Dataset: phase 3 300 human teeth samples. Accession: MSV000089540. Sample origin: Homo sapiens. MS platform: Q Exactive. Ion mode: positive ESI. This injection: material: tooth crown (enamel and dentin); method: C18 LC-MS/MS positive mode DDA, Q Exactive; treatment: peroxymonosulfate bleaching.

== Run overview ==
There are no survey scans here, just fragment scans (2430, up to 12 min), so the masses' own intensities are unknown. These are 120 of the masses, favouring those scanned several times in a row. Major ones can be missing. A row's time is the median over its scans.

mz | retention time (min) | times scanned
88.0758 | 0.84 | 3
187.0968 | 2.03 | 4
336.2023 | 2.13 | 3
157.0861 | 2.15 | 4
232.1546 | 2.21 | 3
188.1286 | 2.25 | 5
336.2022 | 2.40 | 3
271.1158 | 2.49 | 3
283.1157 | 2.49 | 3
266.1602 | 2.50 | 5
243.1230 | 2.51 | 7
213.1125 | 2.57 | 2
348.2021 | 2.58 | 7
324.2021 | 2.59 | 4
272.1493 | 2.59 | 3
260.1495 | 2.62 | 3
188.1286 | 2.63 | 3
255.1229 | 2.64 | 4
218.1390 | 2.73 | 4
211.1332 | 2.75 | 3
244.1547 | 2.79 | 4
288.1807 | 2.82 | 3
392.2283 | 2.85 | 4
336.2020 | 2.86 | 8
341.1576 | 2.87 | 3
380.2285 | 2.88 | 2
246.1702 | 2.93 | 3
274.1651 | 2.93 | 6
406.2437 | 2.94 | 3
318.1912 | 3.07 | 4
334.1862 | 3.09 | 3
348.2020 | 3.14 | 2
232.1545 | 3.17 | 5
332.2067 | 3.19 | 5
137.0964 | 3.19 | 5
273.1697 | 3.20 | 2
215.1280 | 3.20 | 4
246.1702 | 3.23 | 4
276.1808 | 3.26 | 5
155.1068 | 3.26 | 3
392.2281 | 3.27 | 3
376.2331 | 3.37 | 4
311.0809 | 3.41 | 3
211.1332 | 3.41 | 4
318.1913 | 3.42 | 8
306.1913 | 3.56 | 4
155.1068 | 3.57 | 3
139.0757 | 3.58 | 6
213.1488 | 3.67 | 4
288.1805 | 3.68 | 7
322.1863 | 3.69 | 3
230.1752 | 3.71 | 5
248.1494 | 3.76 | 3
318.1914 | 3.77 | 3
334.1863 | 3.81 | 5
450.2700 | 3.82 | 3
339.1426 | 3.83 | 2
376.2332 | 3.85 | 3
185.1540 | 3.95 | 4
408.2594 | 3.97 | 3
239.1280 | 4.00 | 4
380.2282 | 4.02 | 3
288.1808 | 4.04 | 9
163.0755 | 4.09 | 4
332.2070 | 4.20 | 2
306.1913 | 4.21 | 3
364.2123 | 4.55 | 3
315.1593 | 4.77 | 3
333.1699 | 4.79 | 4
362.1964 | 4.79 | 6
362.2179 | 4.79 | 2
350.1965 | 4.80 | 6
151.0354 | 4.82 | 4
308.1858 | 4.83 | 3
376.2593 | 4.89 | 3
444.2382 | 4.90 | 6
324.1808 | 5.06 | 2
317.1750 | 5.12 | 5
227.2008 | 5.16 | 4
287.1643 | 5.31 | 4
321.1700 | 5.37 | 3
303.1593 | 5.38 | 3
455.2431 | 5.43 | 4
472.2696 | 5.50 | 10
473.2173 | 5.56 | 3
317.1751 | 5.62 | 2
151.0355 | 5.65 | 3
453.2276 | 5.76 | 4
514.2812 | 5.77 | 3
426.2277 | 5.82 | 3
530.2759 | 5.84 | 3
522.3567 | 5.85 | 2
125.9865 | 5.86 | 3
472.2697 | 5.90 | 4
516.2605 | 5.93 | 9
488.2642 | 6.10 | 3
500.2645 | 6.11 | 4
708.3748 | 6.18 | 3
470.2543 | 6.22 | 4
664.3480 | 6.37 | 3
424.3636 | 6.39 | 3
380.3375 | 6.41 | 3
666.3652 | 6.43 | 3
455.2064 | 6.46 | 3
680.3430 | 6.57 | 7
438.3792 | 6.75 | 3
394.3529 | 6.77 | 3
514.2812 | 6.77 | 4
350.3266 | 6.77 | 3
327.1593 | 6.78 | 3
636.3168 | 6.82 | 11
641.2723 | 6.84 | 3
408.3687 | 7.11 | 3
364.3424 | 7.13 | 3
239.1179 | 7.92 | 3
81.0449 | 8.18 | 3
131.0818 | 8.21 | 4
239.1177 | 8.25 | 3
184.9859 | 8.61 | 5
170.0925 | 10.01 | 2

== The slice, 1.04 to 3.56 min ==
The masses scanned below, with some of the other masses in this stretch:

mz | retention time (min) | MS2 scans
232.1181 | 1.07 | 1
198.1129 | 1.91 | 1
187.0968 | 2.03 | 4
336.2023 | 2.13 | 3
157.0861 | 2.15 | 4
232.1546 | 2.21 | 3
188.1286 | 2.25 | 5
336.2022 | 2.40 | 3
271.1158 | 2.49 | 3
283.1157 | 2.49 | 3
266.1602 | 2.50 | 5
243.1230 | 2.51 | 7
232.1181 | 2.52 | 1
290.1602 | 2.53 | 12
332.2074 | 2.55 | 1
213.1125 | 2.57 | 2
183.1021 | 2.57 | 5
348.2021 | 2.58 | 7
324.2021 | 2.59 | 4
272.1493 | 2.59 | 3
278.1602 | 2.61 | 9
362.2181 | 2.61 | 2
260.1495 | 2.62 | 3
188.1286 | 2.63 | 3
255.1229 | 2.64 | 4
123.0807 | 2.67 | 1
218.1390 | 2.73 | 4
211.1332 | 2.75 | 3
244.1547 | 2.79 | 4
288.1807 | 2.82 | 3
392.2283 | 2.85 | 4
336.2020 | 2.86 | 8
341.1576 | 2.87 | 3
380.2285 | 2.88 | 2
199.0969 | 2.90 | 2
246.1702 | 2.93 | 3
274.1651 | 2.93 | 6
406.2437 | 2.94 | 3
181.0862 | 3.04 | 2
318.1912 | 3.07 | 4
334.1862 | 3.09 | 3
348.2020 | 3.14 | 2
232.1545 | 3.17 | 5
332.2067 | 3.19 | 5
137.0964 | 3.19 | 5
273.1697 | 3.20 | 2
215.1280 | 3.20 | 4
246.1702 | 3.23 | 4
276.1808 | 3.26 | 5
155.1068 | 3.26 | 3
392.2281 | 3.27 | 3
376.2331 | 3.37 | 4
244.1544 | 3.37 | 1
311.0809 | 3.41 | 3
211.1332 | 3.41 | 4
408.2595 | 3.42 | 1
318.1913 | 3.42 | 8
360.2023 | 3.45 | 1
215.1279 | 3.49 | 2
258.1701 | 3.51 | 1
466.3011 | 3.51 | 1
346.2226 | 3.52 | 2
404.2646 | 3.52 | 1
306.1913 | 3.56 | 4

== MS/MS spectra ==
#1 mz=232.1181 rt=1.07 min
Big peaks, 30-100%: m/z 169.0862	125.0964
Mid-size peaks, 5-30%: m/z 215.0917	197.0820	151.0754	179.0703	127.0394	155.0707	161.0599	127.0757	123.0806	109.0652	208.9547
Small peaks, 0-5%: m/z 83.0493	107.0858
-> Ion formula C10H18NO5+; adduct and structure open.
Fragment ions: 215.0917 C10H15O5+ (NH3 lost); 197.0820 C10H13O4+ (H2O + NH3 lost); 179.0703 C10H11O3+ (2 H2O + NH3 lost); 169.0862 C9H13O3+ (CH5NO2 lost); 161.0599 C10H9O2+; 155.0707 C8H11O3+ (C2H7NO2 lost); 151.0754 C9H11O2+; 127.0757 C7H11O2+ (C3H7NO3 lost); 127.0394 C6H7O3+ (C4H11NO2 lost); 125.0964 C8H13O+ (C2H5NO4 lost); 109.0652 C7H9O+ (C3H9NO4 lost); 107.0858 C8H11+ (C2H7NO5 lost); 83.0493 C5H7O+ (C5H11NO4 lost)

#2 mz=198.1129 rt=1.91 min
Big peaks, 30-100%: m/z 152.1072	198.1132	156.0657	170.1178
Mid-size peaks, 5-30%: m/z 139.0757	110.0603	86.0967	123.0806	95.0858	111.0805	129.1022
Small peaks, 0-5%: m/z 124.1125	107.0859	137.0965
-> Likely formula C10H15NO3 ([M+H]+, ion C10H16NO3+). Likely class: Carboxylic acids and derivatives.
Fragment ions: 198.1132 C10H16NO3+ (precursor); 170.1178 C9H16NO2+ (CO lost); 156.0657 C7H10NO3+ (C3H6 lost); 152.1072 C9H14NO+ (CH2O2 lost); 139.0757 C8H11O2+ (C2H5NO lost); 137.0965 C9H13O+ (CH3NO2 lost); 124.1125 C8H14N+ (C2H2O3 lost); 111.0805 C7H11O+ (C3H5NO2 lost); 110.0603 C6H8NO+ (C4H8O2 lost); 107.0859 C8H11+ (C2H5NO3 lost); 95.0858 C7H11+ (C3H5NO3 lost); 86.0967 C5H12N+ (C5H4O3 lost)

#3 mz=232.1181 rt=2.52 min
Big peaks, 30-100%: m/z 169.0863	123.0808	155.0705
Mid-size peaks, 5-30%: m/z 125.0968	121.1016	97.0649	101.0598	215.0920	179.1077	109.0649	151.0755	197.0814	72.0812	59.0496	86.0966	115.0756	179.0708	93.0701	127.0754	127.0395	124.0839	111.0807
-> Likely formula C10H14O5 ([M+NH4]+, ion C10H18NO5+).
Fragment ions: 215.0920 C10H15O5+ (NH3 lost); 197.0814 C10H13O4+ (H2O + NH3 lost); 179.0708 C10H11O3+ (2 H2O + NH3 lost); 169.0863 C9H13O3+ (CH5NO2 lost); 155.0705 C8H11O3+ (C2H7NO2 lost); 151.0755 C9H11O2+; 127.0754 C7H11O2+ (C3H7NO3 lost); 127.0395 C6H7O3+ (C4H11NO2 lost); 125.0968 C8H13O+ (C2H5NO4 lost); 121.1016 C9H13+ (CH5NO5 lost); 115.0756 C6H11O2+ (C4H7NO3 lost); 111.0807 C7H11O+ (C3H7NO4 lost); 109.0649 C7H9O+ (C3H9NO4 lost); 101.0598 C5H9O2+ (C5H9NO3 lost); 97.0649 C6H9O+ (C4H9NO4 lost); 93.0701 C7H9+ (C3H9NO5 lost); 59.0496 C3H7O+ (C7H11NO4 lost)
Possible structures for C10H14O5 [M+NH4]+ (probability): cantharidic acid, CC1(C(=O)O)C2CCC(O2)C1(C)C(=O)O 0.15; none of these 0.85

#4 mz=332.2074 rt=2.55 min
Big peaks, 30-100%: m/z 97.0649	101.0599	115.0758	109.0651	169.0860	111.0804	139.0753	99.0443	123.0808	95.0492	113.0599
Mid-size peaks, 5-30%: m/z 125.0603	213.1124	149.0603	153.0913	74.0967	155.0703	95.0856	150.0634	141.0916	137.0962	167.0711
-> Ion formula C16H30NO6+; adduct and structure open.
Fragment ions: 213.1124 C11H17O4+ (C5H13NO2 lost); 169.0860 C9H13O3+ (C7H17NO3 lost); 167.0711 C9H11O3+; 155.0703 C8H11O3+ (C8H19NO3 lost); 153.0913 C9H13O2+ (C7H17NO4 lost); 149.0603 C9H9O2+; 141.0916 C8H13O2+ (C8H17NO4 lost); 139.0753 C8H11O2+ (C8H19NO4 lost); 137.0962 C9H13O+ (C7H17NO5 lost); 125.0603 C7H9O2+; 115.0758 C6H11O2+; 113.0599 C6H9O2+; 111.0804 C7H11O+; 109.0651 C7H9O+; 101.0599 C5H9O2+; 99.0443 C5H7O2+; 97.0649 C6H9O+; 95.0856 C7H11+; 95.0492 C6H7O+

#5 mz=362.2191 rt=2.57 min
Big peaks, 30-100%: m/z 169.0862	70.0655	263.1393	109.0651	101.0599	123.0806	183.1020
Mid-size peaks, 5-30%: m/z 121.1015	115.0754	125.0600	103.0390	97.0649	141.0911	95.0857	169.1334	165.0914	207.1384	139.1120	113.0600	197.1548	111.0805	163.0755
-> Fragments with one fitting formula: 141.0911 C8H13O2+, 139.1120 C9H15O+, 125.0600 C7H9O2+, 121.1015 C9H13+, 115.0754 C6H11O2+, 113.0600 C6H9O2+, 111.0805 C7H11O+, 109.0651 C7H9O+, 103.0390 C4H7O3+, 101.0599 C5H9O2+, 97.0649 C6H9O+, 95.0857 C7H11+, 70.0655 C4H8N+. No confident formula. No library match.

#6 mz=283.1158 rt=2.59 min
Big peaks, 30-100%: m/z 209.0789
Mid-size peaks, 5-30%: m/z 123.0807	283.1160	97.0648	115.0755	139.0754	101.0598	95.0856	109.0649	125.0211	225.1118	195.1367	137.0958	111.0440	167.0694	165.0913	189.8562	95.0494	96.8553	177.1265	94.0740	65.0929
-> Tentative composition C12H20NaO6+.
Fragment ions: 283.1160 C12H20NaO6+ (precursor); 225.1118 C12H17O4+; 209.0789 C9H14NaO4+ (C3H6O2 lost); 195.1367 C10H20NaO2+ (C2O4 lost); 165.0913 C10H13O2+; 139.0754 C8H11O2+ (C4H9NaO4 lost); 137.0958 C9H13O+ (C3H7NaO5 lost); 125.0211 C4H6NaO3+ (C8H14O3 lost); 115.0755 C6H11O2+ (C6H9NaO4 lost); 111.0440 C6H7O2+ (C6H13NaO4 lost); 109.0649 C7H9O+ (C5H11NaO5 lost); 101.0598 C5H9O2+ (C7H11NaO4 lost); 97.0648 C6H9O+ (C6H11NaO5 lost); 95.0856 C7H11+ (C5H9NaO6 lost); 95.0494 C6H7O+ (C6H13NaO5 lost)
Possible structures for C12H20O6 [M+Na]+ (probability): 1,2,3-tripropanoylglycerol, CCC(=O)OCC(COC(=O)CC)OC(=O)CC 0.38; none of these 0.62

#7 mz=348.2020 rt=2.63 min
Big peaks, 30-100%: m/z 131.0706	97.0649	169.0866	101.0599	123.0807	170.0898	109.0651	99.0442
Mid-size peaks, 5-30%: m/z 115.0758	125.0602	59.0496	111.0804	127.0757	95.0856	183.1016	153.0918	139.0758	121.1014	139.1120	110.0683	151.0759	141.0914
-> Likely formula C16H26O7 ([M+NH4]+, ion C16H30NO7+).
Fragment ions: 183.1016 C10H15O3+ (C6H15NO4 lost); 169.0866 C9H13O3+ (C7H17NO4 lost); 153.0918 C9H13O2+ (C7H17NO5 lost); 151.0759 C9H11O2+; 141.0914 C8H13O2+; 139.1120 C9H15O+; 139.0758 C8H11O2+; 131.0706 C6H11O3+; 127.0757 C7H11O2+; 125.0602 C7H9O2+; 121.1014 C9H13+; 115.0758 C6H11O2+; 111.0804 C7H11O+; 109.0651 C7H9O+; 101.0599 C5H9O2+; 99.0442 C5H7O2+; 97.0649 C6H9O+; 95.0856 C7H11+; 59.0496 C3H7O+

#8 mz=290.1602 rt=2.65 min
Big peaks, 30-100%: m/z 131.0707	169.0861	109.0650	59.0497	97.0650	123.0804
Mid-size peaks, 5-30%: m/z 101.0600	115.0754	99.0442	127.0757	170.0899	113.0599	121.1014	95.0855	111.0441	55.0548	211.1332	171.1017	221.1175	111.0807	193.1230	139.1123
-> Likely formula C13H20O6 ([M+NH4]+, ion C13H24NO6+).
Fragment ions: 211.1332 C12H19O3+ (CH5NO3 lost); 193.1230 C12H17O2+; 171.1017 C9H15O3+ (C4H9NO3 lost); 169.0861 C9H13O3+ (C4H11NO3 lost); 139.1123 C9H15O+ (C4H9NO5 lost); 131.0707 C6H11O3+ (C7H13NO3 lost); 127.0757 C7H11O2+ (C6H13NO4 lost); 121.1014 C9H13+ (C4H11NO6 lost); 115.0754 C6H11O2+ (C7H13NO4 lost); 113.0599 C6H9O2+ (C7H15NO4 lost); 111.0807 C7H11O+ (C6H13NO5 lost); 111.0441 C6H7O2+ (C7H17NO4 lost); 109.0650 C7H9O+ (C6H15NO5 lost); 101.0600 C5H9O2+ (C8H15NO4 lost); 99.0442 C5H7O2+ (C8H17NO4 lost); 97.0650 C6H9O+ (C7H15NO5 lost); 95.0855 C7H11+ (C6H13NO6 lost); 59.0497 C3H7O+; 55.0548 C4H7+

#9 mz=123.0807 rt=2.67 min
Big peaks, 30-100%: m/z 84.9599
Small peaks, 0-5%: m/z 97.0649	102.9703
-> Ion formula C8H11O+; adduct and structure open. Possibly formed in the source. Some main peaks are unassigned, so the spectrum may be mixed.

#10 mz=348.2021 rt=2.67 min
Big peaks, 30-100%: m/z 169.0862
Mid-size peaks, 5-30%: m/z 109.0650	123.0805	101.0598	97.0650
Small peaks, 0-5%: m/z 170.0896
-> Likely formula C16H26O7 ([M+NH4]+, ion C16H30NO7+).
Fragment ions: 169.0862 C9H13O3+ (C7H17NO4 lost); 109.0650 C7H9O+; 101.0598 C5H9O2+; 97.0650 C6H9O+

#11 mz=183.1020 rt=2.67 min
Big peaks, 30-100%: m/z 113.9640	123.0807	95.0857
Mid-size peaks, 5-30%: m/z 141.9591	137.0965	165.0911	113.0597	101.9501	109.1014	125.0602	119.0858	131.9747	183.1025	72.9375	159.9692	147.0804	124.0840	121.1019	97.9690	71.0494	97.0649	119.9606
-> Likely formula C10H14O3 ([M+H]+, ion C10H15O3+).
Fragment ions: 183.1025 C10H15O3+ (precursor); 165.0911 C10H13O2+ (H2O lost); 147.0804 C10H11O+ (2 H2O lost); 137.0965 C9H13O+ (CH2O2 lost); 125.0602 C7H9O2+ (C3H6O lost); 121.1019 C9H13+ (CH2O3 lost); 119.0858 C9H11+ (CH2O2 + H2O lost); 113.0597 C6H9O2+ (C4H6O lost); 109.1014 C8H13+ (C2H2O3 lost); 97.0649 C6H9O+ (C4H6O2 lost); 95.0857 C7H11+ (C3H4O3 lost); 71.0494 C4H7O+ (C6H8O2 lost)

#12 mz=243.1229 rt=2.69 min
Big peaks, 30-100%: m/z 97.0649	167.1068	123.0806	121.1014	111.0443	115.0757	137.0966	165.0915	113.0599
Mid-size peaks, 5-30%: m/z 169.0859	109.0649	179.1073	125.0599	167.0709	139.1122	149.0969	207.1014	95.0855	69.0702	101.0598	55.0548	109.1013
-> Likely formula C12H18O5 ([M+H]+, ion C12H19O5+).
Fragment ions: 207.1014 C12H15O3+ (2 H2O lost); 179.1073 C11H15O2+ (CH2O2 + H2O lost); 169.0859 C9H13O3+ (C3H6O2 lost); 167.1068 C10H15O2+ (C2H4O3 lost); 167.0709 C9H11O3+ (C3H8O2 lost); 165.0915 C10H13O2+ (C2H6O3 lost); 149.0969 C10H13O+ (C2H6O4 lost); 139.1122 C9H15O+ (C3H4O4 lost); 137.0966 C9H13O+ (C3H6O4 lost); 125.0599 C7H9O2+ (C5H10O3 lost); 121.1014 C9H13+ (C3H6O5 lost); 115.0757 C6H11O2+ (C6H8O3 lost); 113.0599 C6H9O2+ (C6H10O3 lost); 111.0443 C6H7O2+ (C6H12O3 lost); 109.1013 C8H13+ (C4H6O5 lost); 109.0649 C7H9O+ (C5H10O4 lost); 101.0598 C5H9O2+ (C7H10O3 lost); 97.0649 C6H9O+ (C6H10O4 lost); 95.0855 C7H11+ (C5H8O5 lost); 69.0702 C5H9+ (C7H10O5 lost); 55.0548 C4H7+ (C8H12O5 lost)

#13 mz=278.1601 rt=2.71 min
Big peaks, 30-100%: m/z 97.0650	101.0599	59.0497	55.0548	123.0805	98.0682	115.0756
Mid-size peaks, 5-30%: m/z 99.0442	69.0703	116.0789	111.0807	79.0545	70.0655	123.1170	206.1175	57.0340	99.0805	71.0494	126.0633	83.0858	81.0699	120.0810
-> Likely formula C12H20O6 ([M+NH4]+, ion C12H24NO6+).
Fragment ions: 206.1175 C12H16NO2+; 123.1170 C9H15+ (C3H9NO6 lost); 115.0756 C6H11O2+ (C6H13NO4 lost); 111.0807 C7H11O+ (C5H13NO5 lost); 101.0599 C5H9O2+ (C7H15NO4 lost); 99.0805 C6H11O+ (C6H13NO5 lost); 99.0442 C5H7O2+ (C7H17NO4 lost); 97.0650 C6H9O+ (C6H15NO5 lost); 83.0858 C6H11+ (C6H13NO6 lost); 81.0699 C6H9+ (C6H15NO6 lost); 79.0545 C6H7+; 71.0494 C4H7O+; 69.0703 C5H9+; 59.0497 C3H7O+; 57.0340 C3H5O+; 55.0548 C4H7+

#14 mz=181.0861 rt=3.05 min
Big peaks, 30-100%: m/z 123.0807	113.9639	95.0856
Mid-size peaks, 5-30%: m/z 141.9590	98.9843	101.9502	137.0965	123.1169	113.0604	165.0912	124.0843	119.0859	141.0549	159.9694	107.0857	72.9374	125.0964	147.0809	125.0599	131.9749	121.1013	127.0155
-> Likely formula C10H12O3 ([M+H]+, ion C10H13O3+).

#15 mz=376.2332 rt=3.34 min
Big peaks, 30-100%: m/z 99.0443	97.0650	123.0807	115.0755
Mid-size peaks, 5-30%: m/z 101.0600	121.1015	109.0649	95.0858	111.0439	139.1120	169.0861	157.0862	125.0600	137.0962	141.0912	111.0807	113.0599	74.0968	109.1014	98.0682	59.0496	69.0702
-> Likely formula C18H30O7 ([M+NH4]+, ion C18H34NO7+).
Fragment ions: 169.0861 C9H13O3+; 157.0862 C8H13O3+; 141.0912 C8H13O2+; 139.1120 C9H15O+; 137.0962 C9H13O+; 125.0600 C7H9O2+; 121.1015 C9H13+; 115.0755 C6H11O2+; 113.0599 C6H9O2+; 111.0807 C7H11O+; 111.0439 C6H7O2+; 109.1014 C8H13+; 109.0649 C7H9O+; 101.0600 C5H9O2+; 99.0443 C5H7O2+; 97.0650 C6H9O+; 95.0858 C7H11+; 69.0702 C5H9+; 59.0496 C3H7O+

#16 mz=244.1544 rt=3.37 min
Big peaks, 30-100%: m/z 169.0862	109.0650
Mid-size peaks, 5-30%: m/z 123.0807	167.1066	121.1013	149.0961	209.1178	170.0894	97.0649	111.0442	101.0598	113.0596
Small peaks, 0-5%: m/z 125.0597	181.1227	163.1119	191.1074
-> Ion formula C12H22NO4+; adduct and structure open.
Fragment ions: 209.1178 C12H17O3+ (H2O + NH3 lost); 191.1074 C12H15O2+ (2 H2O + NH3 lost); 181.1227 C11H17O2+ (CH5NO2 lost); 169.0862 C9H13O3+ (C3H9NO lost); 167.1066 C10H15O2+ (C2H7NO2 lost); 163.1119 C11H15O+; 149.0961 C10H13O+; 125.0597 C7H9O2+ (C5H13NO2 lost); 121.1013 C9H13+ (C3H9NO4 lost); 113.0596 C6H9O2+ (C6H13NO2 lost); 111.0442 C6H7O2+ (C6H15NO2 lost); 109.0650 C7H9O+ (C5H13NO3 lost); 101.0598 C5H9O2+ (C7H13NO2 lost); 97.0649 C6H9O+ (C6H13NO3 lost)

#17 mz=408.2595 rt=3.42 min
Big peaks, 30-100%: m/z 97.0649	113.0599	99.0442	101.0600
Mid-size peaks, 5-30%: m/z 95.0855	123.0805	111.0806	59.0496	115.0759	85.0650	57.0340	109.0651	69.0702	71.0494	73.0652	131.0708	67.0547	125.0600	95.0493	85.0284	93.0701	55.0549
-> Likely formula C19H34O8 ([M+NH4]+, ion C19H38NO8+).
Fragment ions: 131.0708 C6H11O3+; 125.0600 C7H9O2+; 115.0759 C6H11O2+; 113.0599 C6H9O2+; 111.0806 C7H11O+; 109.0651 C7H9O+; 101.0600 C5H9O2+; 99.0442 C5H7O2+; 97.0649 C6H9O+; 95.0855 C7H11+; 95.0493 C6H7O+; 93.0701 C7H9+; 85.0650 C5H9O+; 85.0284 C4H5O2+; 73.0652 C4H9O+; 71.0494 C4H7O+; 69.0702 C5H9+; 67.0547 C5H7+; 59.0496 C3H7O+; 57.0340 C3H5O+; 55.0549 C4H7+

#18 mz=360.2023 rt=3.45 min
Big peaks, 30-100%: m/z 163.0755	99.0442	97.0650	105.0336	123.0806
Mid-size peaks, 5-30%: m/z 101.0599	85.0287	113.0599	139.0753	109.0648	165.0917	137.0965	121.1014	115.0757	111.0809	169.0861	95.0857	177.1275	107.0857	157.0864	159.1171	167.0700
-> Formula only (level 4): C17H26O7, [M+NH4]+.
Fragment ions: 177.1275 C12H17O+ (C5H13NO6 lost); 169.0861 C9H13O3+ (C8H17NO4 lost); 167.0700 C9H11O3+ (C8H19NO4 lost); 165.0917 C10H13O2+ (C7H17NO5 lost); 163.0755 C10H11O2+; 159.1171 C12H15+; 157.0864 C8H13O3+; 139.0753 C8H11O2+; 137.0965 C9H13O+; 121.1014 C9H13+; 115.0757 C6H11O2+; 113.0599 C6H9O2+; 111.0809 C7H11O+; 109.0648 C7H9O+; 107.0857 C8H11+; 105.0336 C7H5O+; 101.0599 C5H9O2+; 99.0442 C5H7O2+; 97.0650 C6H9O+; 95.0857 C7H11+; 85.0287 C4H5O2+

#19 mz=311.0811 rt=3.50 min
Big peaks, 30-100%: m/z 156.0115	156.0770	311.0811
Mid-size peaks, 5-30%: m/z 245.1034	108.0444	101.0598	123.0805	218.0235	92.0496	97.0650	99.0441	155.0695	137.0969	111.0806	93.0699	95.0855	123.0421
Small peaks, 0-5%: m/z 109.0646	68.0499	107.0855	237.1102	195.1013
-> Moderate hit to Sulfadimethoxine, COc1cc(NS(=O)(=O)c2ccc(N)cc2)nc(OC)n1; C12H14N4O4S as [M+H]+. The formula is firmer than the structure. The spectrum does not separate it from Sulfadoxine (COc1ncnc(NS(=O)(=O)c2ccc(N)cc2)c1OC). Compound class: Benzenoids / Benzene and substituted derivatives.
Fragment ions: 311.0811 C12H15N4O4S+ (precursor); 245.1034 C12H13N4O2+ (H2O2S lost); 218.0235 C6H8N3O4S+ (C6H7N lost); 156.0770 C6H10N3O2+ (C6H5NO2S lost); 156.0115 C6H6NO2S+ (C6H9N3O2 lost); 108.0444 C6H6NO+; 92.0496 C6H6N+

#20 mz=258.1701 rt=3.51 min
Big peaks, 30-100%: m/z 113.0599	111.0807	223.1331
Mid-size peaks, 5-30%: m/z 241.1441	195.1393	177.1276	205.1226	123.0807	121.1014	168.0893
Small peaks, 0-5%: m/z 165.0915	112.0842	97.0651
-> Ion formula C13H24NO4+; adduct and structure open. Likely class: Lactones.
Fragment ions: 241.1441 C13H21O4+ (NH3 lost); 223.1331 C13H19O3+ (H2O + NH3 lost); 205.1226 C13H17O2+ (2 H2O + NH3 lost); 195.1393 C12H19O2+ (CH5NO2 lost); 177.1276 C12H17O+; 165.0915 C10H13O2+; 121.1014 C9H13+ (C4H11NO4 lost); 113.0599 C6H9O2+ (C7H15NO2 lost); 111.0807 C7H11O+ (C6H13NO3 lost); 97.0651 C6H9O+ (C7H15NO3 lost)

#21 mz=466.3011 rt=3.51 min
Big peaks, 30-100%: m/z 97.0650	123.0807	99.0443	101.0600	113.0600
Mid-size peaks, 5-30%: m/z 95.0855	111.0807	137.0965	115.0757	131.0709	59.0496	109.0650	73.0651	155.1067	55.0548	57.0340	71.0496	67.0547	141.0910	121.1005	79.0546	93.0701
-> Likely formula C22H40O9 ([M+NH4]+, ion C22H44NO9+).
Fragment ions: 155.1067 C9H15O2+; 141.0910 C8H13O2+; 137.0965 C9H13O+; 131.0709 C6H11O3+; 121.1005 C9H13+; 115.0757 C6H11O2+; 113.0600 C6H9O2+; 111.0807 C7H11O+; 109.0650 C7H9O+; 101.0600 C5H9O2+; 99.0443 C5H7O2+; 97.0650 C6H9O+; 95.0855 C7H11+; 93.0701 C7H9+; 79.0546 C6H7+; 73.0651 C4H9O+; 71.0496 C4H7O+; 67.0547 C5H7+; 59.0496 C3H7O+; 57.0340 C3H5O+; 55.0548 C4H7+

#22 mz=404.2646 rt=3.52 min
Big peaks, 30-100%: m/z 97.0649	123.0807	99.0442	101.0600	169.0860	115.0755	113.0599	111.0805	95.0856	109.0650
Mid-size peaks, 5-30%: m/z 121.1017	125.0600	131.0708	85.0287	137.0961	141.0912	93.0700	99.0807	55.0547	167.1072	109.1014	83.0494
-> Likely formula C20H34O7 ([M+NH4]+, ion C20H38NO7+).
Fragment ions: 169.0860 C9H13O3+; 167.1072 C10H15O2+; 141.0912 C8H13O2+; 137.0961 C9H13O+; 131.0708 C6H11O3+; 125.0600 C7H9O2+; 121.1017 C9H13+; 115.0755 C6H11O2+; 113.0599 C6H9O2+; 111.0805 C7H11O+; 109.1014 C8H13+; 109.0650 C7H9O+; 101.0600 C5H9O2+; 99.0807 C6H11O+; 99.0442 C5H7O2+; 97.0649 C6H9O+; 95.0856 C7H11+; 93.0700 C7H9+; 85.0287 C4H5O2+; 83.0494 C5H7O+; 55.0547 C4H7+

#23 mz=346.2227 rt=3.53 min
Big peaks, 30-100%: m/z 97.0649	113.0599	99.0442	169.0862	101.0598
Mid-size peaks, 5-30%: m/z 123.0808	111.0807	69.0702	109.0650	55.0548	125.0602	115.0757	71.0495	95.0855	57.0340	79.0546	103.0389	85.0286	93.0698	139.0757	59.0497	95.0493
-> Ion formula C17H32NO6+; adduct and structure open.
Fragment ions: 169.0862 C9H13O3+ (C8H19NO3 lost); 139.0757 C8H11O2+; 125.0602 C7H9O2+; 115.0757 C6H11O2+; 113.0599 C6H9O2+; 111.0807 C7H11O+; 109.0650 C7H9O+; 103.0389 C4H7O3+; 101.0598 C5H9O2+; 99.0442 C5H7O2+; 97.0649 C6H9O+; 95.0855 C7H11+; 95.0493 C6H7O+; 93.0698 C7H9+; 85.0286 C4H5O2+; 79.0546 C6H7+; 71.0495 C4H7O+; 69.0702 C5H9+; 59.0497 C3H7O+; 57.0340 C3H5O+; 55.0548 C4H7+

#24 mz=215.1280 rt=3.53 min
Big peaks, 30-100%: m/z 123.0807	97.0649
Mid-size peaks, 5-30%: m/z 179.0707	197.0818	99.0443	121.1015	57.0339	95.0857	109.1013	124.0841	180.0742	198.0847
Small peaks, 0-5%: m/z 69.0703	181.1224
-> Likely formula C11H18O4 ([M+H]+, ion C11H19O4+).
Fragment ions: 121.1015 C9H13+ (C2H6O4 lost); 109.1013 C8H13+ (C3H6O4 lost); 99.0443 C5H7O2+ (C6H12O2 lost); 97.0649 C6H9O+ (C5H10O3 lost); 95.0857 C7H11+ (C4H8O4 lost); 69.0703 C5H9+ (C6H10O4 lost); 57.0339 C3H5O+ (C8H14O3 lost)

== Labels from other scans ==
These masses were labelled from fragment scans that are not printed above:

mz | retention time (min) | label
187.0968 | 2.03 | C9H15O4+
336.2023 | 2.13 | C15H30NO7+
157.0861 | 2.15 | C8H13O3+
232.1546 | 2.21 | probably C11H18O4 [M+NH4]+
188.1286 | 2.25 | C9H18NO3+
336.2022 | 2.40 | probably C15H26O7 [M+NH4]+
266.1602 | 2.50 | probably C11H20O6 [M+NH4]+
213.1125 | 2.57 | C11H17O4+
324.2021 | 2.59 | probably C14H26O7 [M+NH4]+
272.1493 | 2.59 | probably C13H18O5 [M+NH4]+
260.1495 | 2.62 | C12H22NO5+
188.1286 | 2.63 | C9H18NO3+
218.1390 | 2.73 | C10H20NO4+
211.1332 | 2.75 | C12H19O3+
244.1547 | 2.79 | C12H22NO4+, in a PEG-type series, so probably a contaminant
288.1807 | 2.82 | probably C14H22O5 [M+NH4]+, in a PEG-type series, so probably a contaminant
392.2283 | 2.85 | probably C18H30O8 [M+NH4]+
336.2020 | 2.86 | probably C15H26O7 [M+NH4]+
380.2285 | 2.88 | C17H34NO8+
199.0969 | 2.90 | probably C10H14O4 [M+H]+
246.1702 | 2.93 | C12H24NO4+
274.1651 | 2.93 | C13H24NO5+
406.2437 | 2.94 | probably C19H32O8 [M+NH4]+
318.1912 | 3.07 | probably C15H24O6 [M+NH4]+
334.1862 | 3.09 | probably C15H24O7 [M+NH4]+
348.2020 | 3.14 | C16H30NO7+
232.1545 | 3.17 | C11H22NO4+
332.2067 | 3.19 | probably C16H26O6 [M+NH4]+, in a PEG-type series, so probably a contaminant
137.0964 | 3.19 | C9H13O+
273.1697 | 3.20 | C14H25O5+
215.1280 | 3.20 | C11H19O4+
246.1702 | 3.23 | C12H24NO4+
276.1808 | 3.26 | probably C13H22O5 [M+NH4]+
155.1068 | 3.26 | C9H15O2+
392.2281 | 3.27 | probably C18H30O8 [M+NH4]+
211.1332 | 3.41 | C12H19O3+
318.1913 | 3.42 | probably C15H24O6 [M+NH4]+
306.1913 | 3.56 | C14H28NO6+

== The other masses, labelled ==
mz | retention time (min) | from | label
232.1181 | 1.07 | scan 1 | C10H18NO5+
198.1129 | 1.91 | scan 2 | probably C10H15NO3 [M+H]+
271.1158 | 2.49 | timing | probably [M+Na]+ of the molecule that gives 266.1602 (C11H20O6)
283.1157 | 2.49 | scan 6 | tentatively C12H20NaO6+
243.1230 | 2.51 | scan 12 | probably C12H18O5 [M+H]+
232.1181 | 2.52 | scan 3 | probably C10H14O5 [M+NH4]+
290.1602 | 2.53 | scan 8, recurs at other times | probably C13H20O6 [M+NH4]+ (perhaps background, or a peak's tail)
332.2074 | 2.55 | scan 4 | C16H30NO6+, in a PEG-type series, so probably a contaminant
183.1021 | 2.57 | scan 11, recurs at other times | probably C10H14O3 [M+H]+ (perhaps background, or a peak's tail)
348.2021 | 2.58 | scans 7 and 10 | probably C16H26O7 [M+NH4]+
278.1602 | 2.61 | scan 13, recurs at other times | probably C12H20O6 [M+NH4]+ (perhaps background, or a peak's tail)
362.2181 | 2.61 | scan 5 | unknown
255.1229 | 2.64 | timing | probably [M+H]+ of the molecule that gives 272.1493 (C13H18O5)
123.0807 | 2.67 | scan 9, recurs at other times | probably C8H11O+ (the spectrum may be mixed) (perhaps background, or a peak's tail)
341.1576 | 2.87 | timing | probably [M+Na]+ of the molecule that gives 336.2020 (C15H26O7)
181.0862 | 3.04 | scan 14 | probably C10H12O3 [M+H]+
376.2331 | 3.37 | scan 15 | probably C18H30O7 [M+NH4]+, in a PEG-type series, so probably a contaminant
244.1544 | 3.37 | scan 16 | C12H22NO4+, in a PEG-type series, so probably a contaminant
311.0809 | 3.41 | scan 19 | tentatively Sulfadimethoxine or an isomer, C12H14N4O4S [M+H]+, often an added standard
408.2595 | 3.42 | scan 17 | probably C19H34O8 [M+NH4]+
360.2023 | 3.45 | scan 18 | probably C17H26O7 [M+NH4]+
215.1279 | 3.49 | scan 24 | probably C11H18O4 [M+H]+
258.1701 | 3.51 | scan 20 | C13H24NO4+
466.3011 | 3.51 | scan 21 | probably C22H40O9 [M+NH4]+
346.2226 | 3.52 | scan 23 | C17H32NO6+
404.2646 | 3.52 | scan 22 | probably C20H34O7 [M+NH4]+

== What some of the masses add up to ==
- At 2.50 min, 2 masses probably come from one molecule, C11H20O6: 266.1602 [M+NH4]+ and 271.1158 [M+Na]+.
- At 2.59 min, 2 masses probably come from one molecule, C13H18O5: 272.1493 [M+NH4]+ and 255.1229 [M+H]+.
- At 2.86 min, 2 masses probably come from one molecule, C15H26O7: 336.2020 [M+NH4]+ and 341.1576 [M+Na]+.